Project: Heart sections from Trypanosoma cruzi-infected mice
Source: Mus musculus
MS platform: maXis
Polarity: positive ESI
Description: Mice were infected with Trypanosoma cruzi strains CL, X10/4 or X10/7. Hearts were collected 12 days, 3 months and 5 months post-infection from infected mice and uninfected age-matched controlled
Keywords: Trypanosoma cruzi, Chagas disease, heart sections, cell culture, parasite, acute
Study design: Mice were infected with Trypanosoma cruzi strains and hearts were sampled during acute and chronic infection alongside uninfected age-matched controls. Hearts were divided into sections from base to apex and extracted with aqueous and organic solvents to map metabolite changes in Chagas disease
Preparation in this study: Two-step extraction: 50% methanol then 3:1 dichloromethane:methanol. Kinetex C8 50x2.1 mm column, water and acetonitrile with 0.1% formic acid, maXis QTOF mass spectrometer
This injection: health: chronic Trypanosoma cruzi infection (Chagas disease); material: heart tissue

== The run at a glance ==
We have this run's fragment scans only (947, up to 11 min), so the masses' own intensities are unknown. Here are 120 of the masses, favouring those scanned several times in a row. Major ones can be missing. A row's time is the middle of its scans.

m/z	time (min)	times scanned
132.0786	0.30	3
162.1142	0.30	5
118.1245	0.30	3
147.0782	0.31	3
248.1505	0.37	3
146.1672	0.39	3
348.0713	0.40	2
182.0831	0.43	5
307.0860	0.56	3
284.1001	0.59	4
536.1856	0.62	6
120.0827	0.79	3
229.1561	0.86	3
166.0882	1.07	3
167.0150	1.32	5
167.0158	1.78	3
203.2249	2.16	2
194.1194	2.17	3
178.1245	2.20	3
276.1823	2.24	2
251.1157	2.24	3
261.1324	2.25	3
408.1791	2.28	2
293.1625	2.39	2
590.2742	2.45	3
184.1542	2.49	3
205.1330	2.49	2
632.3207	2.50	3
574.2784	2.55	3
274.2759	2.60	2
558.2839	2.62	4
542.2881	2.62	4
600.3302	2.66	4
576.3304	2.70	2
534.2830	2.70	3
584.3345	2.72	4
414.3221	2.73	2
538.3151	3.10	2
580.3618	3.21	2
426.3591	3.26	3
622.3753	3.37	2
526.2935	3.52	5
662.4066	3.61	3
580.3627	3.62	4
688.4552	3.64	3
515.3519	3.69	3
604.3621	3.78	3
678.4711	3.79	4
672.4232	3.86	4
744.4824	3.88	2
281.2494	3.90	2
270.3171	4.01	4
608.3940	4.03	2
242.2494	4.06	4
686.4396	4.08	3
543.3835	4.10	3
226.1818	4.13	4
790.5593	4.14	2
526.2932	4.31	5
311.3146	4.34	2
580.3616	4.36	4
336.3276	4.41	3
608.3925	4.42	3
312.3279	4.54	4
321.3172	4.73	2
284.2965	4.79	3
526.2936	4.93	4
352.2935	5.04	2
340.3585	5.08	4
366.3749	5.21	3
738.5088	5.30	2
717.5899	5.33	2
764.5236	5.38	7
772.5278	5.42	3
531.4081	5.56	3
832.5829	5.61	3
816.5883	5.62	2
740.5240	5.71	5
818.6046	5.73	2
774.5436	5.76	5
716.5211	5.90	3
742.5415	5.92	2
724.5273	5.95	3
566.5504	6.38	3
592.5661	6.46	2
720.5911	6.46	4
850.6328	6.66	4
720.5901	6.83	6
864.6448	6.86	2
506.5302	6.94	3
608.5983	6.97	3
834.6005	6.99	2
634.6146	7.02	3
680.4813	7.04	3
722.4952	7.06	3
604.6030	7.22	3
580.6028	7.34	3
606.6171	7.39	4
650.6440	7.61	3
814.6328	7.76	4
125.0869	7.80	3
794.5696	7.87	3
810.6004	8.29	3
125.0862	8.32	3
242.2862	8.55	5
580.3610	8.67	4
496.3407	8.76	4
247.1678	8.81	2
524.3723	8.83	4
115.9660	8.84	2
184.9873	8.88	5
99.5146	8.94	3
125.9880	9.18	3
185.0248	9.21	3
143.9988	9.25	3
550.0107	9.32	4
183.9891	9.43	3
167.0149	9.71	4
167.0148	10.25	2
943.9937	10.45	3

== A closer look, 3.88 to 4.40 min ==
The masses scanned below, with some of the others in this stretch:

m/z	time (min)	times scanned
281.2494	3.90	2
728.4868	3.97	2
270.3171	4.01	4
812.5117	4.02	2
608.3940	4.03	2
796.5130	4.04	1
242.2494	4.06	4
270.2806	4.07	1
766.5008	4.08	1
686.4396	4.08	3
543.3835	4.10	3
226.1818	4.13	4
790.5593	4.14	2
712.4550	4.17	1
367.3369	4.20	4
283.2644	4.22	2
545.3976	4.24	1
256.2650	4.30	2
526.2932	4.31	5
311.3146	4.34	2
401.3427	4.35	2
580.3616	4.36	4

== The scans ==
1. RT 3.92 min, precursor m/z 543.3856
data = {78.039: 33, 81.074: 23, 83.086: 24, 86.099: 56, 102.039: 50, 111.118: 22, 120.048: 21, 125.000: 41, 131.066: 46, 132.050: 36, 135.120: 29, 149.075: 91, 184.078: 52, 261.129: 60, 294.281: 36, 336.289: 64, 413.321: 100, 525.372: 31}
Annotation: C29H55N2O5S+; most likely C29H54N2O5S as [M+H]+. No structure assigned. This scan alone may not settle the call. Confidence 0.92.
Annotated peaks:
- 83.086: C6H11+
- 120.048: C4H10NOS+
- 149.075: C5H13N2OS+
- 261.129: C19H17O+
- 294.281: C19H36NO+
- 336.289: C21H38NO2+
- 413.321: C23H45N2O2S+
- 525.372: C29H53N2O4S+
Ranked candidates for C29H54N2O5S [M+H]+:
- 6% CCCCCCCCC=CCCCCCCCC(=O)SCCNC(=O)CCNC(=O)C(O)C(C)(C)CO (in silico)
- 4% CCCCCCCCC=CCCCCCCCC(=O)NCCSC(=O)CCNC(=O)C(O)C(C)(C)CO
- 90% none of these

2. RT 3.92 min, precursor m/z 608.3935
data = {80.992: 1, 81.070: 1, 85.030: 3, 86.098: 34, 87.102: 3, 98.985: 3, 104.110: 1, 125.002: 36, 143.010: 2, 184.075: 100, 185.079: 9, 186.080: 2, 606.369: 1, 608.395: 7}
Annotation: Composition C30H59NO9P+; not identified further. Confidence 0.95. Class: Glycerophospholipids. This scan alone may not settle the call.

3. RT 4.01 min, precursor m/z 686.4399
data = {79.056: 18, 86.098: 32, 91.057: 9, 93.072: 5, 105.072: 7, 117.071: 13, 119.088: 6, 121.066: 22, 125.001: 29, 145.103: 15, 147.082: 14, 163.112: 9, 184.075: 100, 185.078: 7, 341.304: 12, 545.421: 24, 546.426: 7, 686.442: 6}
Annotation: Best ion formula, uncertain: C36H65NO9P+. Confidence 0.79. Class: Glycerophospholipids. This scan alone may not settle the call.
Annotated peaks:
- 163.112: C11H15O+
- 341.304: C21H41O3+
- 545.421: C34H57O5+
- 686.442: precursor

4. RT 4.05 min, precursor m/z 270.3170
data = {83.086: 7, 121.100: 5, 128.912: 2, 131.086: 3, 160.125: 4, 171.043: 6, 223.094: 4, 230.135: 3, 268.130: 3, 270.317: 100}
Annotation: Best ion formula, uncertain: C18H40N+. This scan alone may not settle the call.

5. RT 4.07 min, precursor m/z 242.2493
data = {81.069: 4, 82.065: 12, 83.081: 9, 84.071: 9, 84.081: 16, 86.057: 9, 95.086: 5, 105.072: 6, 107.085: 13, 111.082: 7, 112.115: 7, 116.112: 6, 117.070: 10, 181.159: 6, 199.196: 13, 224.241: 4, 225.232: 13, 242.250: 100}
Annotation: Best ion formula, uncertain: C15H32NO+. This scan alone may not settle the call.

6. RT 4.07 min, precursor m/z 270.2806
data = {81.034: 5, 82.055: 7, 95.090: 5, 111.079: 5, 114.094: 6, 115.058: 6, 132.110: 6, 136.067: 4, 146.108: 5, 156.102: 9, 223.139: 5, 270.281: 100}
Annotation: Best ion formula, uncertain: C17H36NO+. This scan alone may not settle the call.

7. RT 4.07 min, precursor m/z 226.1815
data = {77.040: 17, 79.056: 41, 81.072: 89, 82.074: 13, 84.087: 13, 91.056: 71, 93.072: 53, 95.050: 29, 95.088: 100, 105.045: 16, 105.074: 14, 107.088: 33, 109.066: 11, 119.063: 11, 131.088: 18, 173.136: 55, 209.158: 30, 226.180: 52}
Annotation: Composition C13H24NO2+; not identified further. This scan alone may not settle the call. Some main peaks are unassigned, so the spectrum may be mixed.

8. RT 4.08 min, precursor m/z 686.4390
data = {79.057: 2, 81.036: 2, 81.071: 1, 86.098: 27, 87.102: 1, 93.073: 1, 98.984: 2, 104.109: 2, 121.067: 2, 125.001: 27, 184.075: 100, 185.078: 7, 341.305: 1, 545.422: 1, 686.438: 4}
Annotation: Best ion formula, uncertain: C36H65NO9P+. This scan alone may not settle the call. Confidence 0.72.

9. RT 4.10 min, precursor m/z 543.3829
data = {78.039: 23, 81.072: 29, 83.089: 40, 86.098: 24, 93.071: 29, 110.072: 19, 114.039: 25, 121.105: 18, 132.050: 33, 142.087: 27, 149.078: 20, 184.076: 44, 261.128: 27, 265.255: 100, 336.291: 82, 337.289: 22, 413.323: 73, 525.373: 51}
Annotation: Losses from the precursor: H2O to 525.373. Small ions: 142.087 C7H12NO2+, 93.071 C7H9+.

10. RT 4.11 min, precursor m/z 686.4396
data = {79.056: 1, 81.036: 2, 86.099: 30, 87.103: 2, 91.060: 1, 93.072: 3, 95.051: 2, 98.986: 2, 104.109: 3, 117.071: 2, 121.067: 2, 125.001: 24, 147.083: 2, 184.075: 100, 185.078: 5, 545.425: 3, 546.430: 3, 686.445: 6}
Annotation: Best ion formula, uncertain: C36H65NO9P+. This scan alone may not settle the call. Confidence 0.72.

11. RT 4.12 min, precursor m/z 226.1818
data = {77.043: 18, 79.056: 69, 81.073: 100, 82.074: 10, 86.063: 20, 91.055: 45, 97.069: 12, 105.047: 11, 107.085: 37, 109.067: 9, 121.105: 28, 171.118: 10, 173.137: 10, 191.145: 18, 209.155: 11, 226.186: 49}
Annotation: Best ion formula, uncertain: C13H24NO2+. This scan alone may not settle the call. Some main peaks are unassigned, so the spectrum may be mixed.

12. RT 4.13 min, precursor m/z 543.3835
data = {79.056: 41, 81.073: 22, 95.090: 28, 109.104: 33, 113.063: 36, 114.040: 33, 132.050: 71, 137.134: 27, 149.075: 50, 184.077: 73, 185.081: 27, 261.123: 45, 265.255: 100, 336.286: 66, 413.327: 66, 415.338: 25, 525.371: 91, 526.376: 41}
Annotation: Composition C29H55N2O5S+; not identified further. This scan alone may not settle the call.

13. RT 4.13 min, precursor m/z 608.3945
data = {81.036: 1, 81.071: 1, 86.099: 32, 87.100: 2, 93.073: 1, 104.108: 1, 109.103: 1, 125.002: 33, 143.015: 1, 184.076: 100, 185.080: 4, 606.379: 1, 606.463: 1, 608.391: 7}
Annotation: Tentatively the lipid PC 22:1;O (C30H58NO9P, [M+H]+). Confidence 0.65.

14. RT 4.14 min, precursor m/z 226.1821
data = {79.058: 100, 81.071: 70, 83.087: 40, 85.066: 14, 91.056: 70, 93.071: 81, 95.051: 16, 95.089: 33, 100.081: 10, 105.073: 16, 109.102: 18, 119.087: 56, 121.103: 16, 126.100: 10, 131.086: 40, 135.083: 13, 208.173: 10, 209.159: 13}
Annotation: Losses from the precursor: H2O to 208.173. Small ions: 109.102 C8H13+, 85.066 C5H9O+.

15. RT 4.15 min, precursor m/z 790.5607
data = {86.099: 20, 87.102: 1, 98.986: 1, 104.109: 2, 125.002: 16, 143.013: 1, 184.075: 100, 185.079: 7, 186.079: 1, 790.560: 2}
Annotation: C42H81NO10P+; most likely C42H80NO10P as [M+H]+. No structure assigned. Confidence 0.87. Class: Glycerophospholipids. This scan alone may not settle the call.

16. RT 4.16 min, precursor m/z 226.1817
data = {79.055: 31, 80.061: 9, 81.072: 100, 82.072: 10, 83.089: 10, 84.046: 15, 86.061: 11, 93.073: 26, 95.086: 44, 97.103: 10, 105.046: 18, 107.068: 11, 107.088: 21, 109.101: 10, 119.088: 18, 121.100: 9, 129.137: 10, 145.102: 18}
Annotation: Composition C13H24NO2+; not identified further. This scan alone may not settle the call. Some main peaks are unassigned, so the spectrum may be mixed.

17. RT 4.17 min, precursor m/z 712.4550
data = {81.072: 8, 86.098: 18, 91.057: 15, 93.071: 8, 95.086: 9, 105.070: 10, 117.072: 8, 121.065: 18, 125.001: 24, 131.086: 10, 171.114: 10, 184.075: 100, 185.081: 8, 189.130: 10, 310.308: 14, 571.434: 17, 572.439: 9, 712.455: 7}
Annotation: Best ion formula, uncertain: C38H67NO9P+. Confidence 0.56.
Annotated peaks:
- 93.071: C7H9+
- 95.086: C7H11+
- 105.070: C8H9+
- 121.065: C8H9O+
- 131.086: C10H11+
- 712.455: precursor

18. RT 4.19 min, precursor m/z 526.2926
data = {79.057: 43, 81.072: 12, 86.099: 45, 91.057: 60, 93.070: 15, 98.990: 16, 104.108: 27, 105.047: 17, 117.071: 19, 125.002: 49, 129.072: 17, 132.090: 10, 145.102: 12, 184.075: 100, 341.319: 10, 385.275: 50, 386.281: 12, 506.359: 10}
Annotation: Composition C27H45NO7P+; not identified further. This scan alone may not settle the call.

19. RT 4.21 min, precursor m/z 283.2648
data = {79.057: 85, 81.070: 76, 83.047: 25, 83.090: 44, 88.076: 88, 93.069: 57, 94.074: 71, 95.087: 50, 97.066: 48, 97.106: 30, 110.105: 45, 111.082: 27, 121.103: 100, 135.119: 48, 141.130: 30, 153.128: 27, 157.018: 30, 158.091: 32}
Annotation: Best ion formula, uncertain: C18H35O2+. Some main peaks are unassigned, so the spectrum may be mixed.

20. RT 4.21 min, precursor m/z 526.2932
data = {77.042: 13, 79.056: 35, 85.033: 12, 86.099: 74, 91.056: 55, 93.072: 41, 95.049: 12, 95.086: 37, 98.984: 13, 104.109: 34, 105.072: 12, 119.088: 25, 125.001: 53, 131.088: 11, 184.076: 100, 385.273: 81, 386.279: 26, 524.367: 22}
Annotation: Composition C27H45NO7P+; not identified further. This scan alone may not settle the call.

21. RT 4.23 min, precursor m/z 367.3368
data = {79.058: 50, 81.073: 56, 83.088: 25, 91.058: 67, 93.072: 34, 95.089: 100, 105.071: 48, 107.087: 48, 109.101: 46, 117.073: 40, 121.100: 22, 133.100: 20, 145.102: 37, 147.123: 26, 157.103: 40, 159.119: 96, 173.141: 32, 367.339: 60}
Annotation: Small ions: 145.102 C11H13+, 109.101 C8H13+.

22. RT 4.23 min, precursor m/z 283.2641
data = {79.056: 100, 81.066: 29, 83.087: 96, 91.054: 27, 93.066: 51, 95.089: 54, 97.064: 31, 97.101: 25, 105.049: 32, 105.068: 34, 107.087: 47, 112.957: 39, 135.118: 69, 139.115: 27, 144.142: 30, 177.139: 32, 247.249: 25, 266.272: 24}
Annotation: C18H35O2+; most likely C18H34O2 as [M+H]+. No structure assigned. Some main peaks are unassigned, so the spectrum may be mixed.

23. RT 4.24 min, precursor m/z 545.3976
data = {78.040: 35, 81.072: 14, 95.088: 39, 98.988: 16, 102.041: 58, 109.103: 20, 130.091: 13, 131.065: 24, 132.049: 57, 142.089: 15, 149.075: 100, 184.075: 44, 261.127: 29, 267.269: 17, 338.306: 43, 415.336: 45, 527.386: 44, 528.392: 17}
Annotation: Losses from the precursor: H2O to 527.386.

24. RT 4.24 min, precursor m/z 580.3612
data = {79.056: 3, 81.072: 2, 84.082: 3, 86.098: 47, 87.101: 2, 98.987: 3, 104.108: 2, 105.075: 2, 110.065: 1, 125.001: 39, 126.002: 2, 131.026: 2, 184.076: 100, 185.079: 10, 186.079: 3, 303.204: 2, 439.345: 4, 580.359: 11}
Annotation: Tentatively the lipid PC 20:1;O (C28H54NO9P, [M+H]+). This scan alone may not settle the call. Confidence 0.65.

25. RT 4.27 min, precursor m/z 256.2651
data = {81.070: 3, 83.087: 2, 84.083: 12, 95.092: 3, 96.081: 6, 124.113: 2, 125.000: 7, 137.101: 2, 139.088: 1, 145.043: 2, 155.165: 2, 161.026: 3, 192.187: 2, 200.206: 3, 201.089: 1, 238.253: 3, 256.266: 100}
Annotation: No confident match or formula.

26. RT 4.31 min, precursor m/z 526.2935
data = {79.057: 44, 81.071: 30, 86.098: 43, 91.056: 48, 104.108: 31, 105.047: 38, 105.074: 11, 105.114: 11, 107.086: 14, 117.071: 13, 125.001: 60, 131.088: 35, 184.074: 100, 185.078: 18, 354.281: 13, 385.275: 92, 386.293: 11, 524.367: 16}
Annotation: Composition C27H45NO7P+; not identified further. Confidence 0.97. Class: Glycerophospholipids. This scan alone may not settle the call.
Annotated peaks:
- 107.086: C8H11+
- 354.281: C24H36NO+
- 385.275: C25H37O3+

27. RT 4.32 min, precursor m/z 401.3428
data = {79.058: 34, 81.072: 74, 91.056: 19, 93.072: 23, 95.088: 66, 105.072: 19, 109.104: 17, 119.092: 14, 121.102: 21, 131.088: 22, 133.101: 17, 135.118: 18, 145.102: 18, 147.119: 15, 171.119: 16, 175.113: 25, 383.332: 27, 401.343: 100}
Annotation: Composition C27H45O2+; not identified further. Some main peaks are unassigned, so the spectrum may be mixed.

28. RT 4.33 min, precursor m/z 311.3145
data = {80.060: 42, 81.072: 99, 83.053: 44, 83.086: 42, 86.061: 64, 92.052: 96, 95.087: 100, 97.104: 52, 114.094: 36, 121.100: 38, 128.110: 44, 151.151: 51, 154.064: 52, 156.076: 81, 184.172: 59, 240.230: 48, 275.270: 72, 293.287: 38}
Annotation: Small ions: 86.061 C4H8NO+, 83.086 C6H11+.

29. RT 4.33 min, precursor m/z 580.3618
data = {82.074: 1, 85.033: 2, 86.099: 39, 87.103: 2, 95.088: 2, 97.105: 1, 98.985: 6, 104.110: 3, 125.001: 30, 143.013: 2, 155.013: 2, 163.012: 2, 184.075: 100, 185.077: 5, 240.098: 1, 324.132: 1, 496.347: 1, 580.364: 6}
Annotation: C28H55NO9P+; most likely C28H54NO9P as [M+H]+. No structure assigned. Confidence 0.92. Class: Glycerophospholipids.
Annotated peaks:
- 98.985: H4O4P+
- 580.364: precursor

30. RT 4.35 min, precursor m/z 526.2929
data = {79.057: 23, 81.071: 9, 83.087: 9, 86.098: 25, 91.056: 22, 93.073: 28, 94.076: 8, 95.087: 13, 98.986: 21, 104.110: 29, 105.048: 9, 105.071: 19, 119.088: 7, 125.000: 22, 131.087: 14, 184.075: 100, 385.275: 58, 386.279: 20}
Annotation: Best ion formula, uncertain: C27H45NO7P+. Confidence 0.77. Class: Glycerophospholipids.
Annotated peaks:
- 81.071: C6H9+
- 385.275: C25H37O3+

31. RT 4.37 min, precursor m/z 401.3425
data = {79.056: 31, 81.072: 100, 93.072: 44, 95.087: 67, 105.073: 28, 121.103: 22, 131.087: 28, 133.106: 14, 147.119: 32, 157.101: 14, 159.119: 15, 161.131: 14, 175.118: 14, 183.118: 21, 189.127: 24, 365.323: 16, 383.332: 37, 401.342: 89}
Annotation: Composition C27H45O2+; not identified further. Some main peaks are unassigned, so the spectrum may be mixed.

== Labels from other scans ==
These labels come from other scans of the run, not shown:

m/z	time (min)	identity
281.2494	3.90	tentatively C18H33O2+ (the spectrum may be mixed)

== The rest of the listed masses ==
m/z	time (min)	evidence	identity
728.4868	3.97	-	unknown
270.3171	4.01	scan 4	tentatively C18H40N+
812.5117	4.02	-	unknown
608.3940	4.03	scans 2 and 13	tentatively PC 22:1;O, C30H58NO9P [M+H]+
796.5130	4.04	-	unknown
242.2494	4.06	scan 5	tentatively C15H32NO+
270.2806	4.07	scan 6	tentatively C17H36NO+
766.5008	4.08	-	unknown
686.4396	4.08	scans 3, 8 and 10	tentatively C36H65NO9P+
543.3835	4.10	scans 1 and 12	probably C29H54N2O5S [M+H]+
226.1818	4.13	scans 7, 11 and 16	probably C13H24NO2+ (the spectrum may be mixed)
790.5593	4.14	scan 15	probably C42H80NO10P [M+H]+
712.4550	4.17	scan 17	tentatively C38H67NO9P+
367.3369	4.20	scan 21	unknown
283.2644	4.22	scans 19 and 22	probably C18H34O2 [M+H]+ (the spectrum may be mixed)
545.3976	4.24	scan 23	unknown
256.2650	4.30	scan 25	unknown
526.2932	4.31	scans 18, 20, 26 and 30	probably C27H45NO7P+
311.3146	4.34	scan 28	unknown
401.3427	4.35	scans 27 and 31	probably C27H45O2+ (the spectrum may be mixed)
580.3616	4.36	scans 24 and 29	tentatively PC 20:1;O, C28H54NO9P [M+H]+